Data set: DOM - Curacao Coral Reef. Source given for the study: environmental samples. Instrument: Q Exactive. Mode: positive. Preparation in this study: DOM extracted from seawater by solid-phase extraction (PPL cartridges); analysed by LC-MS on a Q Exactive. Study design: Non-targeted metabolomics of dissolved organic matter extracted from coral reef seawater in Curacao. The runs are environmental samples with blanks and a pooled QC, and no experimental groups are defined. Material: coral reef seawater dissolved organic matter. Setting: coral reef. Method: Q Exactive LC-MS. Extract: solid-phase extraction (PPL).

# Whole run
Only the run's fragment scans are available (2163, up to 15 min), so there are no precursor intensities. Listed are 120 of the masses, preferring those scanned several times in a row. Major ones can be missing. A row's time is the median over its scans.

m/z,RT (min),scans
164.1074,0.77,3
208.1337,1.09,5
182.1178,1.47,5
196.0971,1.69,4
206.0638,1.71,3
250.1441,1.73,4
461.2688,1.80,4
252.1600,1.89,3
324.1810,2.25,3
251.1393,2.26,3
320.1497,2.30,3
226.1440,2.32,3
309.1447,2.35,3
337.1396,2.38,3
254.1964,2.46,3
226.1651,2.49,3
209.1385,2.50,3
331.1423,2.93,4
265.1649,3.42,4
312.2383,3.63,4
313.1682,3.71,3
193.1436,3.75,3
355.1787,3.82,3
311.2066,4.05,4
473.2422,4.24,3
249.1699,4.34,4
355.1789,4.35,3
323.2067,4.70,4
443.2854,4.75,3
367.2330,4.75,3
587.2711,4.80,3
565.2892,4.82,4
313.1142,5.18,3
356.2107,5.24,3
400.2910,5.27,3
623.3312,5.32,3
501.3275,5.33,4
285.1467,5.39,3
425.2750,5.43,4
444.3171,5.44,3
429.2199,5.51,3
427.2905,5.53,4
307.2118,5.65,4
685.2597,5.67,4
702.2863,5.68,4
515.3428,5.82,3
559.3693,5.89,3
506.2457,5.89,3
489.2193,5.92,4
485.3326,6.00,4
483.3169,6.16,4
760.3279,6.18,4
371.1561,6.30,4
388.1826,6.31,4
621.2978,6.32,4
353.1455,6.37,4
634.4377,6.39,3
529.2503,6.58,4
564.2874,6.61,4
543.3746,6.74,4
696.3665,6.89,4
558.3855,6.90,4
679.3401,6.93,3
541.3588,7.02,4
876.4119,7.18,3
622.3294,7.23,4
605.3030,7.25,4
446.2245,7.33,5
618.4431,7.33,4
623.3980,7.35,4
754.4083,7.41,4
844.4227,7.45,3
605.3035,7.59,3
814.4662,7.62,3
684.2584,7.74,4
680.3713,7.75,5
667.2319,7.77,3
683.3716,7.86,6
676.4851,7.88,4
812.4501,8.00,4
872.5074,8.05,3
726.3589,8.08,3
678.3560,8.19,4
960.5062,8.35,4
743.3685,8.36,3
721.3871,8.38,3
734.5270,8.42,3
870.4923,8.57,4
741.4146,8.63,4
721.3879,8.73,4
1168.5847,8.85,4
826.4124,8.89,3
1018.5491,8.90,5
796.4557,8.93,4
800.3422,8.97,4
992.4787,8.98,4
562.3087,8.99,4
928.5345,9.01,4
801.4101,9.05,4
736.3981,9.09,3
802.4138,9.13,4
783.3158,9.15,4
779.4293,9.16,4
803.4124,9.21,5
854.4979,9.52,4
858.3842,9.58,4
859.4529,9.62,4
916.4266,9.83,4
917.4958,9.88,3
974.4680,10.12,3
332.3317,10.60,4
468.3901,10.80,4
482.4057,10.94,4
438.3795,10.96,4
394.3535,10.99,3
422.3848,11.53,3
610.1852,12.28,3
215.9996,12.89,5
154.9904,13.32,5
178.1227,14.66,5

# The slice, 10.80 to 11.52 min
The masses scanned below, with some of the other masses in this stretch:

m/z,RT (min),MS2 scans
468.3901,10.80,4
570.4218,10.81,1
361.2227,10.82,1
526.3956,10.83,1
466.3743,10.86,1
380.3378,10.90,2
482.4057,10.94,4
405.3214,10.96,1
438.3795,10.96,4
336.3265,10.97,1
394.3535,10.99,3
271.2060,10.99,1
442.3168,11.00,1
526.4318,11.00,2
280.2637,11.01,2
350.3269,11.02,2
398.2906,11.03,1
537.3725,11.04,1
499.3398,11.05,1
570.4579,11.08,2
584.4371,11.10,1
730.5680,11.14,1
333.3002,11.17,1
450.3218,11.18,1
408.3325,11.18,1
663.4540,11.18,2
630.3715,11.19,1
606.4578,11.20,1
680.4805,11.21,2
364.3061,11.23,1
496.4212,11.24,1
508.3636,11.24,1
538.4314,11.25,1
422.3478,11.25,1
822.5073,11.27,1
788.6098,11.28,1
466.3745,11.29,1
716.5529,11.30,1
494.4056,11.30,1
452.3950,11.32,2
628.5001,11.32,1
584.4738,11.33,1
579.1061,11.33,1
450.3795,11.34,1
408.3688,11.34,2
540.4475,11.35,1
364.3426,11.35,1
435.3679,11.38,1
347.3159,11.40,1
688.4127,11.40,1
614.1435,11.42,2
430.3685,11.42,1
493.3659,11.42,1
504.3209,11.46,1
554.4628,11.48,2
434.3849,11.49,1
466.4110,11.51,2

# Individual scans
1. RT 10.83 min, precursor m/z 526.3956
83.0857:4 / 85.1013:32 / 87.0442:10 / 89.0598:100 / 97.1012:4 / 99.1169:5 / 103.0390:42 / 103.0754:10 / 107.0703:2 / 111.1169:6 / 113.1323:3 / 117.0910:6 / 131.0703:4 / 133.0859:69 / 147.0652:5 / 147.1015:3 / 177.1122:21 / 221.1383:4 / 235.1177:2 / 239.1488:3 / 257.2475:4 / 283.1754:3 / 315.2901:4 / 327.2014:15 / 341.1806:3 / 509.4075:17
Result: Ion C26H56NO9+, likely [M+NH4]+ of C26H52O9; structure open.
Assigned peaks:
- 327.2014 C14H31O8+ (loss of C12H25NO)
- 221.1383 C10H21O5+
- 177.1122 C8H17O4+
- 147.0652 C6H11O4+
- 133.0859 C6H13O3+
- 131.0703 C6H11O3+
- 117.0910 C6H13O2+
- 111.1169 C8H15+
- 103.0754 C5H11O2+
- 103.0390 C4H7O3+
- 99.1169 C7H15+
- 97.1012 C7H13+
- 89.0598 C4H9O2+
- 87.0442 C4H7O2+
- 85.1013 C6H13+
Candidates for C26H52O9 [M+NH4]+, with the chance of each:
- CCCCCCCCCCCCOCCOCCOCCOCCOCCOCCOCC(=O)O (0.18)
- something else (0.82)

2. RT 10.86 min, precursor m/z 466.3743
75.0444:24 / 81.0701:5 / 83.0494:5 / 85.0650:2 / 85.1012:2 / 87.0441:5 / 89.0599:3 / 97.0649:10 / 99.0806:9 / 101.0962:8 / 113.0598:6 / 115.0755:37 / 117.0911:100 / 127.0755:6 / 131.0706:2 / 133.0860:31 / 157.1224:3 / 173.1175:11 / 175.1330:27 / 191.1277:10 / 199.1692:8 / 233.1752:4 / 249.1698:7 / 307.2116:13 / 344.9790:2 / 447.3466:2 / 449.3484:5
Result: Ion C24H52NO7+, likely [M+NH4]+ of C24H48O7; structure open.
Assigned peaks:
- 449.3484 C24H49O7+ (loss of NH3)
- 307.2116 C15H31O6+ (loss of C9H21NO)
- 249.1698 C12H25O5+
- 199.1692 C12H23O2+
- 191.1277 C9H19O4+
- 175.1330 C9H19O3+
- 173.1175 C9H17O3+
- 127.0755 C7H11O2+
- 117.0911 C6H13O2+
- 115.0755 C6H11O2+
- 113.0598 C6H9O2+
- 101.0962 C6H13O+
- 99.0806 C6H11O+
- 97.0649 C6H9O+
- 87.0441 C4H7O2+
- 83.0494 C5H7O+
- 81.0701 C6H9+
- 75.0444 C3H7O2+

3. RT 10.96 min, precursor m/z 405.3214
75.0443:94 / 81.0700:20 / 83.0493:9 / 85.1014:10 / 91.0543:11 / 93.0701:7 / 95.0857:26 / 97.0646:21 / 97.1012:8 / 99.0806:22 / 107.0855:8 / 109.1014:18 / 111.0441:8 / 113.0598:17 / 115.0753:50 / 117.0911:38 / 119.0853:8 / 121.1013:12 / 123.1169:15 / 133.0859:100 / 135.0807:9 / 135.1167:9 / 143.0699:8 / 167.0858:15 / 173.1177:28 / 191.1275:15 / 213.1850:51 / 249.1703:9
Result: Ion C22H45O6+, likely [M+H]+ of C22H44O6; structure open.
Assigned peaks:
- 249.1703 C12H25O5+ (loss of C10H20O)
- 213.1850 C13H25O2+ (loss of C9H20O4)
- 191.1275 C9H19O4+
- 173.1177 C9H17O3+
- 143.0699 C7H11O3+
- 135.1167 C10H15+
- 135.0807 C9H11O+
- 123.1169 C9H15+
- 121.1013 C9H13+
- 119.0853 C9H11+
- 117.0911 C6H13O2+
- 115.0753 C6H11O2+
- 113.0598 C6H9O2+
- 111.0441 C6H7O2+
- 109.1014 C8H13+
- 107.0855 C8H11+
- 99.0806 C6H11O+
- 97.1012 C7H13+
- 97.0646 C6H9O+
- 95.0857 C7H11+
- 93.0701 C7H9+
- 91.0543 C7H7+
- 85.1014 C6H13+
- 83.0493 C5H7O+
- 81.0700 C6H9+
- 75.0443 C3H7O2+
Candidates for C22H44O6 [M+H]+, with the chance of each:
- 2-[3-[4-(trimethoxymethyl)dodecoxy]propoxymethyl]oxirane, CCCCCCCCC(CCCOCCCOCC1CO1)C(OC)(OC)OC (0.14)
- 3,5,10,14,15-pentahydroxy-12,16-dimethylicosan-2-one, CCCCC(C)C(O)C(O)CC(C)CC(O)CCCCC(O)CC(O)C(C)=O (0.11)
- 2,5,10,14,15-pentahydroxy-12,16-dimethylicosan-3-one, CCCCC(C)C(O)C(O)CC(C)CC(O)CCCCC(O)CC(=O)C(C)O (0.08)
- something else (0.67)

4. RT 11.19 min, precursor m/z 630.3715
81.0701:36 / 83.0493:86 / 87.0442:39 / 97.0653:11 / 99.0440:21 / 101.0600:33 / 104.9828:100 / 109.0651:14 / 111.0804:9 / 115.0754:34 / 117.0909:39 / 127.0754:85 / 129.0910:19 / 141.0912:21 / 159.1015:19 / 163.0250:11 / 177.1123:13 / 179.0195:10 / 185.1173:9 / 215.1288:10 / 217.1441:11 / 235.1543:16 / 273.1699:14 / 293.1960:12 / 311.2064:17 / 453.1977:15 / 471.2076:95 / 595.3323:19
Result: Mass differences fit H2O + NH3 to 595.3323. Fragments with one fitting formula: 159.1015 C8H15O3+, 141.0912 C8H13O2+, 129.0910 C7H13O2+, 127.0754 C7H11O2+, 117.0909 C6H13O2+, 115.0754 C6H11O2+, 111.0804 C7H11O+, 109.0651 C7H9O+, 101.0600 C5H9O2+, 99.0440 C5H7O2+, 97.0653 C6H9O+, 87.0442 C4H7O2+, 83.0493 C5H7O+, 81.0701 C6H9+.

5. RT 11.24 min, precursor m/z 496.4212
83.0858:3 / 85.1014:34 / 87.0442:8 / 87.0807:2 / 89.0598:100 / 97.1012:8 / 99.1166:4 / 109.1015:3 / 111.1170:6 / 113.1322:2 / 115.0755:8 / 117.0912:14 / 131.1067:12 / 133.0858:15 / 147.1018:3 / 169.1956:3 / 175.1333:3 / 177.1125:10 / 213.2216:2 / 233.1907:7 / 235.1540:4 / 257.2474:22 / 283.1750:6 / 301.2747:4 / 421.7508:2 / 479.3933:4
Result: Tentatively 3,6,9,12,15,18-Hexaoxadotriacontan-1-ol, CCCCCCCCCCCCCCOCCOCCOCCOCCOCCOCCO or a related isomer (C26H54O7, [M+NH4]+). Class: Organooxygen compounds.
Assigned peaks:
- 283.1750 C12H27O7+
- 257.2474 C16H33O2+
- 233.1907 C16H25O+
- 131.1067 C7H15O2+
- 117.0912 C6H13O2+
- 115.0755 C6H11O2+
- 111.1170 C8H15+
- 97.1012 C7H13+
- 87.0442 C4H7O2+
- 85.1014 C6H13+
Candidates for C26H54O7 [M+NH4]+, with the chance of each:
- 3,6,9,12,15,18-Hexaoxadotriacontan-1-ol, CCCCCCCCCCCCCCOCCOCCOCCOCCOCCOCCO (0.29)
- CCCCCCCCCCCCOCCOCCOCCOCCOCC(C)OCC(C)O (in silico) (0.04)
- something else (0.67)

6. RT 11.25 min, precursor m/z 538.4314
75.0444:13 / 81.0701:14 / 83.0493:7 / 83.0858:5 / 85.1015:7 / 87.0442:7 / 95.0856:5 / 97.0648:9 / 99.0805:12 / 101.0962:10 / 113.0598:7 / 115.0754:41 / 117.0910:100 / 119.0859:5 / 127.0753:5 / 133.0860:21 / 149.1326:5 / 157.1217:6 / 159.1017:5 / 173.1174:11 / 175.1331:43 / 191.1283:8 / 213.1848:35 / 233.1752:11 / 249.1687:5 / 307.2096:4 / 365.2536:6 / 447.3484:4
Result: Tentative formulas, best first: C28H60NO8+, score 0.57. Top candidate: [M+NH4]+ of C28H56O8. Under C28H60NO8+: fragments: 365.2536 C18H37O7+, 233.1752 C12H25O4+, 213.1848 C13H25O2+, 191.1283 C9H19O4+, 175.1331 C9H19O3+, 173.1174 C9H17O3+, 159.1017 C8H15O3+, 157.1217 C9H17O2+, 149.1326 C11H17+, 127.0753 C7H11O2+, 119.0859 C9H11+, 117.0910 C6H13O2+, 115.0754 C6H11O2+, 113.0598 C6H9O2+, 101.0962 C6H13O+, 99.0805 C6H11O+, 97.0648 C6H9O+, 95.0856 C7H11+, 87.0442 C4H7O2+, 85.1015 C6H13+, 83.0858 C6H11+, 83.0493 C5H7O+, 81.0701 C6H9+, 75.0444 C3H7O2+.

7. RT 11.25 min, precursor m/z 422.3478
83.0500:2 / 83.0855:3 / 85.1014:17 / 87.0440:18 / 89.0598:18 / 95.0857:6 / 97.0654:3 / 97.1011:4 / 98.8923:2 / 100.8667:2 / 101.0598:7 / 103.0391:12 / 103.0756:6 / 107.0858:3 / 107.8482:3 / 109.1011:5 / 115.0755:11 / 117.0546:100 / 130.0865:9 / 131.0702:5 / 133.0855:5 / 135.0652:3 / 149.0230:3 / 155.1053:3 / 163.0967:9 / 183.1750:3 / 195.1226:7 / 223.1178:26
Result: Tentatively methyl 2-[2-[2-(2-tridecoxyethoxy)ethoxy]ethoxy]acetate, CCCCCCCCCCCCCOCCOCCOCCOCC(=O)OC or a related isomer (C22H44O6, [M+NH4]+).
Assigned peaks:
- 223.1178 C9H19O6+ (loss of C13H29N)
- 195.1226 C8H19O5+
- 163.0967 C7H15O4+
- 131.0702 C6H11O3+
- 117.0546 C5H9O3+
- 115.0755 C6H11O2+
- 109.1011 C8H13+
- 103.0756 C5H11O2+
- 103.0391 C4H7O3+
- 101.0598 C5H9O2+
- 97.1011 C7H13+
- 95.0857 C7H11+
- 87.0440 C4H7O2+
- 85.1014 C6H13+

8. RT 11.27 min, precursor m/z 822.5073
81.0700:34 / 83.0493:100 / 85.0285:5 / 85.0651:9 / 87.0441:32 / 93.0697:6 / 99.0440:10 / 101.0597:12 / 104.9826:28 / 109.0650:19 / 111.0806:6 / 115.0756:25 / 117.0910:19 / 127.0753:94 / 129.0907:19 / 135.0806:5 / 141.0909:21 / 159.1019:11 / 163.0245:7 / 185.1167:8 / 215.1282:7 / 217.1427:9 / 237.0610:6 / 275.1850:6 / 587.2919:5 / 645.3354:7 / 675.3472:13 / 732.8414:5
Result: Fragments with one fitting formula: 159.1019 C8H15O3+, 141.0909 C8H13O2+, 129.0907 C7H13O2+, 127.0753 C7H11O2+, 117.0910 C6H13O2+, 115.0756 C6H11O2+, 111.0806 C7H11O+, 109.0650 C7H9O+, 101.0597 C5H9O2+, 99.0440 C5H7O2+, 93.0697 C7H9+, 87.0441 C4H7O2+, 85.0651 C5H9O+, 83.0493 C5H7O+, 81.0700 C6H9+.

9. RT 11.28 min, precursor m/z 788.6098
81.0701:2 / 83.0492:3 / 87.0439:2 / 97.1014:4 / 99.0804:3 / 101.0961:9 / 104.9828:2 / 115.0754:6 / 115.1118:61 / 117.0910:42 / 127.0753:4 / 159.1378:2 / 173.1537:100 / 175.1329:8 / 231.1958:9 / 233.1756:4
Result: Ion C40H86NO13+, likely [M+NH4]+ of C40H82O13; structure open. Class: Organooxygen compounds.
Assigned peaks:
- 233.1756 C12H25O4+
- 231.1958 C13H27O3+
- 175.1329 C9H19O3+
- 173.1537 C10H21O2+
- 117.0910 C6H13O2+
- 115.1118 C7H15O+
- 115.0754 C6H11O2+
- 101.0961 C6H13O+
- 97.1014 C7H13+
Candidates for C40H82O13 [M+NH4]+, with the chance of each:
- CCCCOCC(C)OCC(C)OCC(C)OCC(C)OCC(C)OCC(C)OCC(C)OCC(C)OCC(C)OCC(C)OCC(C)OCC(C)O (0.49)
- CCCCOC(C)COC(C)COC(C)COC(C)COC(C)COC(C)COC(C)COC(C)COC(C)COC(C)COC(C)COC(C)CO (0.15)
- something else (0.36)

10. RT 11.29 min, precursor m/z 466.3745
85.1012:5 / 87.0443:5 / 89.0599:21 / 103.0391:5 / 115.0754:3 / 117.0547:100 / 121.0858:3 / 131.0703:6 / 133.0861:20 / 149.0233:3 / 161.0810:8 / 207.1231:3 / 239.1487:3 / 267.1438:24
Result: Tentatively CCCCCCCCCCCCCOCCOCCOCCOCCOCC(=O)OC or a related isomer (C24H48O7, [M+NH4]+). Class: Carboxylic acids and derivatives.
Assigned peaks:
- 267.1438 C11H23O7+ (loss of C13H29N)
- 161.0810 C7H13O4+
- 131.0703 C6H11O3+
- 117.0547 C5H9O3+
- 103.0391 C4H7O3+
- 87.0443 C4H7O2+
- 85.1012 C6H13+

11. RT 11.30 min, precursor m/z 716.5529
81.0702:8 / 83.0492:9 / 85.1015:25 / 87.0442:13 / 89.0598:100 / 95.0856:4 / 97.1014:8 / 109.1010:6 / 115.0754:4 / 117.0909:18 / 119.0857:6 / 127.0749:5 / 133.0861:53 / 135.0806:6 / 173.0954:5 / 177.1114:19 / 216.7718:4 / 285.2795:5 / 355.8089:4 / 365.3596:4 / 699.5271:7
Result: Tentatively CCCCCCCCCCCCCCOCCOCCOCCOCCOCCOCCOCCOCCOCCOCCOCCO or a related isomer (C36H74O12, [M+NH4]+).
Assigned peaks:
- 699.5271 C36H75O12+ (loss of NH3)
- 285.2795 C18H37O2+
- 177.1114 C8H17O4+
- 173.0954 C12H13O+
- 135.0806 C9H11O+
- 133.0861 C6H13O3+
- 127.0749 C7H11O2+
- 119.0857 C9H11+
- 117.0909 C6H13O2+
- 115.0754 C6H11O2+
- 109.1010 C8H13+
- 97.1014 C7H13+
- 95.0856 C7H11+
- 89.0598 C4H9O2+
- 87.0442 C4H7O2+
- 85.1015 C6H13+
- 83.0492 C5H7O+
- 81.0702 C6H9+

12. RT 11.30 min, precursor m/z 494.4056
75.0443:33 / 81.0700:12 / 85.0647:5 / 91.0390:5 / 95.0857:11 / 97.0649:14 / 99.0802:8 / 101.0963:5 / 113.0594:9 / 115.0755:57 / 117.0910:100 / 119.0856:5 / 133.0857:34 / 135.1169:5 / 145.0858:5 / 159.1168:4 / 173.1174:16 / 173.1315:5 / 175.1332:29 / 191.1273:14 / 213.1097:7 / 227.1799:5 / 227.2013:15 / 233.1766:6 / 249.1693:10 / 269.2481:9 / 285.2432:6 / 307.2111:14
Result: Tentative composition C26H56NO7+.
Assigned peaks:
- 307.2111 C15H31O6+ (loss of C11H25NO)
- 269.2481 C17H33O2+
- 249.1693 C12H25O5+
- 227.2013 C14H27O2+
- 227.1799 C17H23+
- 191.1273 C9H19O4+
- 175.1332 C9H19O3+
- 173.1174 C9H17O3+
- 159.1168 C12H15+
- 145.0858 C7H13O3+
- 135.1169 C10H15+
- 119.0856 C9H11+
- 117.0910 C6H13O2+
- 115.0755 C6H11O2+
- 113.0594 C6H9O2+
- 101.0963 C6H13O+
- 99.0802 C6H11O+
- 97.0649 C6H9O+
- 95.0857 C7H11+
- 91.0390 C3H7O3+
- 85.0647 C5H9O+
- 81.0700 C6H9+
- 75.0443 C3H7O2+

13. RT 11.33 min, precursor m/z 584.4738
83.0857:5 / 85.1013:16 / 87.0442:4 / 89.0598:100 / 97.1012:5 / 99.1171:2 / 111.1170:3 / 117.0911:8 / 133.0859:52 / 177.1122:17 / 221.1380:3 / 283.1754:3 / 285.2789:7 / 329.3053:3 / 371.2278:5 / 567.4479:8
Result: Tentatively CCCCCCCCCCCCCCOCCOCCOCCOCCOCCOCCOCCOCCO or a related isomer (C30H62O9, [M+NH4]+).
Assigned peaks:
- 567.4479 C30H63O9+ (loss of NH3)
- 371.2278 C16H35O9+
- 285.2789 C18H37O2+
- 177.1122 C8H17O4+
- 133.0859 C6H13O3+
- 117.0911 C6H13O2+
- 97.1012 C7H13+
- 89.0598 C4H9O2+
- 87.0442 C4H7O2+
- 85.1013 C6H13+
- 83.0857 C6H11+

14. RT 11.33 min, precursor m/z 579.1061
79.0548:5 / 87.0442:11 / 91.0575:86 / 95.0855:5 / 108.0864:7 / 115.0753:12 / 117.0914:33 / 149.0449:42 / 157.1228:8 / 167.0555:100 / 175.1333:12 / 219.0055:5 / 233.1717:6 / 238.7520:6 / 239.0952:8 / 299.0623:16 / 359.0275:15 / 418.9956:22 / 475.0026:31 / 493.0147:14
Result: Reads as siloxane background ion. This scan alone may not settle the call.

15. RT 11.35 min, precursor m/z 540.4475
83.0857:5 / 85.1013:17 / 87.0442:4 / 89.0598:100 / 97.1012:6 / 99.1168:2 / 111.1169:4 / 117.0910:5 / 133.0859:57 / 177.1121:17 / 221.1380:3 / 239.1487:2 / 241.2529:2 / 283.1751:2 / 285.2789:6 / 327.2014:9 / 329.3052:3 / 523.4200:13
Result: Tentatively CCCCCCCCCCCCCCOCCOCCOCCOCCOCCOCCOCCO or a related isomer (C28H58O8, [M+NH4]+).
Assigned peaks:
- 523.4200 C28H59O8+ (loss of NH3)
- 327.2014 C14H31O8+
- 285.2789 C18H37O2+
- 117.0910 C6H13O2+
- 97.1012 C7H13+
- 85.1013 C6H13+
- 83.0857 C6H11+

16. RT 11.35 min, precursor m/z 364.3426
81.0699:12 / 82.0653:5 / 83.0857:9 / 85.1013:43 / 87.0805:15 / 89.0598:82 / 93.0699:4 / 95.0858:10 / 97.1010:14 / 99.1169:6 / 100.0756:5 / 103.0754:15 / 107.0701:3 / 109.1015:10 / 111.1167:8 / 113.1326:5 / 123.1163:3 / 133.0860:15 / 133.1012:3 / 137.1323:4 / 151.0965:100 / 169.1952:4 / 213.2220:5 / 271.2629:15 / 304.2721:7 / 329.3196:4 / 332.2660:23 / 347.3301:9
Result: Ion C20H46NO4+, likely [M+NH4]+ of C20H42O4; structure open.
Assigned peaks:
- 271.2629 C17H35O2+
- 169.1952 C12H25+
- 151.0965 C6H15O4+
- 113.1326 C8H17+
- 111.1167 C8H15+
- 109.1015 C8H13+
- 103.0754 C5H11O2+
- 99.1169 C7H15+
- 97.1010 C7H13+
- 95.0858 C7H11+
- 87.0805 C5H11O+
- 85.1013 C6H13+
- 83.0857 C6H11+
- 81.0699 C6H9+
Candidates for C20H42O4 [M+NH4]+, with the chance of each:
- 2-[2-(2-tetradecoxyethoxy)ethoxy]ethanol, CCCCCCCCCCCCCCOCCOCCOCCO (0.10)
- CCCCCCCCCCCCOCCOCC(C)OCC(C)O (in silico) (0.06)
- something else (0.84)

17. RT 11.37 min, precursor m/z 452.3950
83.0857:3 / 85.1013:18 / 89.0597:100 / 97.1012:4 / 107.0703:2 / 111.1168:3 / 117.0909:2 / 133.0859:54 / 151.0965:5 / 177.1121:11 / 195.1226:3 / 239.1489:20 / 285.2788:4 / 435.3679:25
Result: Likely CCCCCCCCCCCCCCOCCOCCOCCOCCOCCO or a close isomer (C24H50O6, [M+NH4]+). Class: Organooxygen compounds.
Assigned peaks:
- 435.3679 C24H51O6+ (loss of NH3)
- 239.1489 C10H23O6+
- 151.0965 C6H15O4+
- 97.1012 C7H13+
- 85.1013 C6H13+

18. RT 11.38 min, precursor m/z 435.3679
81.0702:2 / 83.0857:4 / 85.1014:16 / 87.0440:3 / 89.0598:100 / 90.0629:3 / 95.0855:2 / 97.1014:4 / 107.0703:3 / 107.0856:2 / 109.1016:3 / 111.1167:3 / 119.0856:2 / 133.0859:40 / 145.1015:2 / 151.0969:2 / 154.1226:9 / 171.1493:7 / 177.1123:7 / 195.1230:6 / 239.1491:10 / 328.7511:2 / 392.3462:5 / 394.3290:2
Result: Elutes with scan 17, and the two masses fit one molecule, C24H50O6, as [M+NH4]+ there and [M+H]+ here. Tentatively CCCCCCCCCCCCCCOCCOCCOCCOCCOCCO or a related isomer (C24H50O6, [M+H]+). Class: Organooxygen compounds.
Assigned peaks:
- 239.1491 C10H23O6+ (loss of C14H28)
- 195.1230 C8H19O5+
- 97.1014 C7H13+
- 85.1014 C6H13+
- 83.0857 C6H11+

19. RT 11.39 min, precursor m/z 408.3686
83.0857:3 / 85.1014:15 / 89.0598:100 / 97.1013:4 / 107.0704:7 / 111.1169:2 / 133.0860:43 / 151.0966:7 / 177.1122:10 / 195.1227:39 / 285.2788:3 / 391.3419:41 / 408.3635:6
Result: Tentatively 2-[2-[2-(2-tetradecoxyethoxy)ethoxy]ethoxy]ethanol, CCCCCCCCCCCCCCOCCOCCOCCOCCO or a related isomer (C22H46O5, [M+NH4]+). Class: Organooxygen compounds.
Assigned peaks:
- 391.3419 C22H47O5+ (loss of NH3)
- 195.1227 C8H19O5+
- 151.0966 C6H15O4+
- 107.0704 C4H11O3+
- 85.1014 C6H13+

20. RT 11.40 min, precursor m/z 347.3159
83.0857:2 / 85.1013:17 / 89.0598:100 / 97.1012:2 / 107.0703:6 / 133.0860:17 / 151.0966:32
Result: Appears at about the same time as scan 16, and the two masses fit one molecule, C20H42O4, as [M+NH4]+ there and [M+H]+ here. Likely 2-[2-(2-tetradecoxyethoxy)ethoxy]ethanol, CCCCCCCCCCCCCCOCCOCCOCCO or a close isomer (C20H42O4, [M+H]+).
Assigned peaks:
- 151.0966 C6H15O4+ (loss of C14H28)
- 107.0703 C4H11O3+
- 85.1013 C6H13+

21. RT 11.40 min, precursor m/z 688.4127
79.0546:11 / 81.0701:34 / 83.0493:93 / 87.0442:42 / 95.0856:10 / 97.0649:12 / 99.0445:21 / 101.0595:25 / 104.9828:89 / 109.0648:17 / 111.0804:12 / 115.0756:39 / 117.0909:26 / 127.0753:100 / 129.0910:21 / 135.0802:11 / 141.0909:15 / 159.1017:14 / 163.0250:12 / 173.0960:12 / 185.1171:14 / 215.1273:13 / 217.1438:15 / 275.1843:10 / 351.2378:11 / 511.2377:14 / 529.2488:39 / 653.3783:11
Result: Fragments with one fitting formula: 159.1017 C8H15O3+, 141.0909 C8H13O2+, 135.0802 C9H11O+, 129.0910 C7H13O2+, 127.0753 C7H11O2+, 117.0909 C6H13O2+, 115.0756 C6H11O2+, 111.0804 C7H11O+, 109.0648 C7H9O+, 101.0595 C5H9O2+, 99.0445 C5H7O2+, 97.0649 C6H9O+, 95.0856 C7H11+, 87.0442 C4H7O2+, 83.0493 C5H7O+, 81.0701 C6H9+, 79.0546 C6H7+.

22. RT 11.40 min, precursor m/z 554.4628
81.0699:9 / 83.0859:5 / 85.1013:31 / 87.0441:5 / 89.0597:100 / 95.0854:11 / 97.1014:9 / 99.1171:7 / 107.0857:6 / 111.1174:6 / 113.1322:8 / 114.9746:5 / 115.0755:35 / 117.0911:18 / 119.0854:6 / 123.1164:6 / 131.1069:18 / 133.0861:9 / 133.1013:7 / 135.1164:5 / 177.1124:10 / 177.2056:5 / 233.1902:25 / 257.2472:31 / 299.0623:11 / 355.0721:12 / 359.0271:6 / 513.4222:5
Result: Ion C29H64NO8+, likely [M+NH4]+ of C29H60O8; structure open.
Assigned peaks:
- 257.2472 C16H33O2+
- 233.1902 C16H25O+
- 135.1164 C10H15+
- 133.1013 C10H13+
- 131.1069 C7H15O2+
- 123.1164 C9H15+
- 119.0854 C9H11+
- 117.0911 C6H13O2+
- 115.0755 C6H11O2+
- 113.1322 C8H17+
- 111.1174 C8H15+
- 107.0857 C8H11+
- 99.1171 C7H15+
- 97.1014 C7H13+
- 95.0854 C7H11+
- 87.0441 C4H7O2+
- 85.1013 C6H13+
- 83.0859 C6H11+
- 81.0699 C6H9+
Candidates for C29H60O8 [M+NH4]+, with the chance of each:
- CCCCCCCCCCCCOCCOCCOCCOCCOCCOCCOCCOC(C)C (0.21)
- something else (0.79)

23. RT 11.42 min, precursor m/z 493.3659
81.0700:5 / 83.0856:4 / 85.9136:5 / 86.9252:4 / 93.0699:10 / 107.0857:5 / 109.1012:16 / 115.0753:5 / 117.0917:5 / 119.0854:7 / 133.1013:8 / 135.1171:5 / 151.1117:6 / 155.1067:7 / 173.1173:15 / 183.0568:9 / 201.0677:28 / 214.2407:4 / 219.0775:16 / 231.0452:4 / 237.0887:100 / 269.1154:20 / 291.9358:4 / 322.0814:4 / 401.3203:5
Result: Tentative formulas, best first: C26H54O6P+, score 0.53. Top candidate: [M+H]+ of C26H53O6P. Under C26H54O6P+: peaks explained: 269.1154 C10H22O6P+, 237.0887 C9H18O5P+, 219.0775 C9H16O4P+, 201.0677 C9H14O3P+, 173.1173 C9H17O3+, 155.1067 C9H15O2+, 151.1117 C10H15O+, 135.1171 C10H15+, 133.1013 C10H13+, 119.0854 C9H11+, 117.0917 C6H13O2+, 115.0753 C6H11O2+, 109.1012 C8H13+, 107.0857 C8H11+, 93.0699 C7H9+, 81.0700 C6H9+.

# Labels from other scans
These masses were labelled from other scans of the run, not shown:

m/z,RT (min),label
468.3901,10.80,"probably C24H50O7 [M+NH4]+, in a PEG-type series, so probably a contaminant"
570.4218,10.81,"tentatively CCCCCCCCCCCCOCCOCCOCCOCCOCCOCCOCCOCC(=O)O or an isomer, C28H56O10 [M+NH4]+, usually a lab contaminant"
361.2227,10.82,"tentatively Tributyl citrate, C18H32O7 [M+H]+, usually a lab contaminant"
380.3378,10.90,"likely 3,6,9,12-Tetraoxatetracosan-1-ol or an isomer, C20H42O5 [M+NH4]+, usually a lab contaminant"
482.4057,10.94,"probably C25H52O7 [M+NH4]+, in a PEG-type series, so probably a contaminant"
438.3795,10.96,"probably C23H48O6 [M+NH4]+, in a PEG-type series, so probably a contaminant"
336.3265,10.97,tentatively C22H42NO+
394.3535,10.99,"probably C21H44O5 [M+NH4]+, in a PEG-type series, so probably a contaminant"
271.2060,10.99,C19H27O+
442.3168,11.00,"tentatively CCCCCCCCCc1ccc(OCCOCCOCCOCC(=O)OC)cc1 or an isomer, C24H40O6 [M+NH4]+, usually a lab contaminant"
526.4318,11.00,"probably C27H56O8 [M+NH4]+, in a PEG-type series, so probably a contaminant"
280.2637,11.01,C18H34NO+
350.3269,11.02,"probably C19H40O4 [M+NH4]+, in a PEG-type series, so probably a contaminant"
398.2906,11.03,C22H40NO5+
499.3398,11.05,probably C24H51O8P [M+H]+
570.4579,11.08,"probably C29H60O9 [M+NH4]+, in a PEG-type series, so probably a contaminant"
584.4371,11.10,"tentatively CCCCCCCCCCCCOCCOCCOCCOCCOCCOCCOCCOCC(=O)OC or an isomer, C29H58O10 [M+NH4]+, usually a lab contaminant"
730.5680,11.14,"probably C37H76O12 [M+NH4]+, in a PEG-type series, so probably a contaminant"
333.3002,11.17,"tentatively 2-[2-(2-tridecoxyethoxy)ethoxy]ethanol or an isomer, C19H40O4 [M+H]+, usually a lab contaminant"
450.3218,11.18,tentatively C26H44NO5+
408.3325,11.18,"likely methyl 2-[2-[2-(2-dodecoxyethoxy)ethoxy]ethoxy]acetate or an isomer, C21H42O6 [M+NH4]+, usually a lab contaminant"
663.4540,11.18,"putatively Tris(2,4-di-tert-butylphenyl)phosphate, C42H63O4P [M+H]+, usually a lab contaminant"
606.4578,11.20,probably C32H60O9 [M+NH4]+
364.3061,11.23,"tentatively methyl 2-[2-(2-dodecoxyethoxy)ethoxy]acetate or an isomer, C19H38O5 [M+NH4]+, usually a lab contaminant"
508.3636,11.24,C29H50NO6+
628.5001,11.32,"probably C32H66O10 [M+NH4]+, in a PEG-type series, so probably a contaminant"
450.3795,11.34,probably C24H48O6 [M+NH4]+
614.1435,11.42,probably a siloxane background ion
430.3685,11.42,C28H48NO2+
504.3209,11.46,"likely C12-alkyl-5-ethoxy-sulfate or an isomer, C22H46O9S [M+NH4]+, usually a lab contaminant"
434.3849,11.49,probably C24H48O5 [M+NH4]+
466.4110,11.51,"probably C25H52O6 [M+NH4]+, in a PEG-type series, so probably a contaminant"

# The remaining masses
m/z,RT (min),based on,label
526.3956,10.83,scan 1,"probably C26H52O9 [M+NH4]+, in a PEG-type series, so probably a contaminant"
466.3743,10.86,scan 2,probably C24H48O7 [M+NH4]+
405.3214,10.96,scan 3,probably C22H44O6 [M+H]+
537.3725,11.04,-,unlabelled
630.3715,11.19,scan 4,unlabelled
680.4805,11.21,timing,"probably [M+NH4]+ of the molecule that gives 663.4540 (putatively Tris(2,4-di-tert-butylphenyl)phosphate), usually a lab contaminant"
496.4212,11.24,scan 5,"tentatively 3,6,9,12,15,18-Hexaoxadotriacontan-1-ol or an isomer, C26H54O7 [M+NH4]+, usually a lab contaminant"
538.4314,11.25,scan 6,unlabelled
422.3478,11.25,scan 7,"tentatively methyl 2-[2-[2-(2-tridecoxyethoxy)ethoxy]ethoxy]acetate or an isomer, C22H44O6 [M+NH4]+, usually a lab contaminant"
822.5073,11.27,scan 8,unlabelled
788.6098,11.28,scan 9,probably C40H82O13 [M+NH4]+
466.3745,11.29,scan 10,"tentatively CCCCCCCCCCCCCOCCOCCOCCOCCOCC(=O)OC or an isomer, C24H48O7 [M+NH4]+, usually a lab contaminant"
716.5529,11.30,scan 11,"tentatively CCCCCCCCCCCCCCOCCOCCOCCOCCOCCOCCOCCOCCOCCOCCOCCO or an isomer, C36H74O12 [M+NH4]+, usually a lab contaminant"
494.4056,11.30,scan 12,tentatively C26H56NO7+
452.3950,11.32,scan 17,"likely CCCCCCCCCCCCCCOCCOCCOCCOCCOCCO or an isomer, C24H50O6 [M+NH4]+, usually a lab contaminant"
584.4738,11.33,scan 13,"tentatively CCCCCCCCCCCCCCOCCOCCOCCOCCOCCOCCOCCOCCO or an isomer, C30H62O9 [M+NH4]+, usually a lab contaminant"
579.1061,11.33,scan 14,probably a siloxane background ion
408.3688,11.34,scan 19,"tentatively 2-[2-[2-(2-tetradecoxyethoxy)ethoxy]ethoxy]ethanol or an isomer, C22H46O5 [M+NH4]+, usually a lab contaminant"
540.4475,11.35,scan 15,"tentatively CCCCCCCCCCCCCCOCCOCCOCCOCCOCCOCCOCCO or an isomer, C28H58O8 [M+NH4]+, usually a lab contaminant"
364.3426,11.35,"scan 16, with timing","probably [M+NH4]+ of the molecule that gives 347.3159 (likely 2-[2-(2-tetradecoxyethoxy)ethoxy]ethanol or an isomer), usually a lab contaminant"
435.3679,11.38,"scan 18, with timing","probably [M+H]+ of the molecule that gives 452.3950 (likely CCCCCCCCCCCCCCOCCOCCOCCOCCOCCO or an isomer), usually a lab contaminant"
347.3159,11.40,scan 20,"likely 2-[2-(2-tetradecoxyethoxy)ethoxy]ethanol or an isomer, C20H42O4 [M+H]+, usually a lab contaminant"
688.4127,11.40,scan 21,unlabelled
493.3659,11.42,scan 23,unlabelled
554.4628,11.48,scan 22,"probably C29H60O8 [M+NH4]+, in a PEG-type series, so probably a contaminant"

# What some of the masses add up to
- At 11.18 min, 2 masses probably come from one molecule, putatively Tris(2,4-di-tert-butylphenyl)phosphate (C42H63O4P), usually a lab contaminant: 663.4540 [M+H]+ and 680.4805 [M+NH4]+.
- At 11.32 min, 2 masses probably come from one molecule, likely CCCCCCCCCCCCCCOCCOCCOCCOCCOCCO or an isomer (C24H50O6), usually a lab contaminant: 452.3950 [M+NH4]+ and 435.3679 [M+H]+.
- At 11.40 min, 2 masses probably come from one molecule, likely 2-[2-(2-tetradecoxyethoxy)ethoxy]ethanol or an isomer (C20H42O4), usually a lab contaminant: 347.3159 [M+H]+ and 364.3426 [M+NH4]+.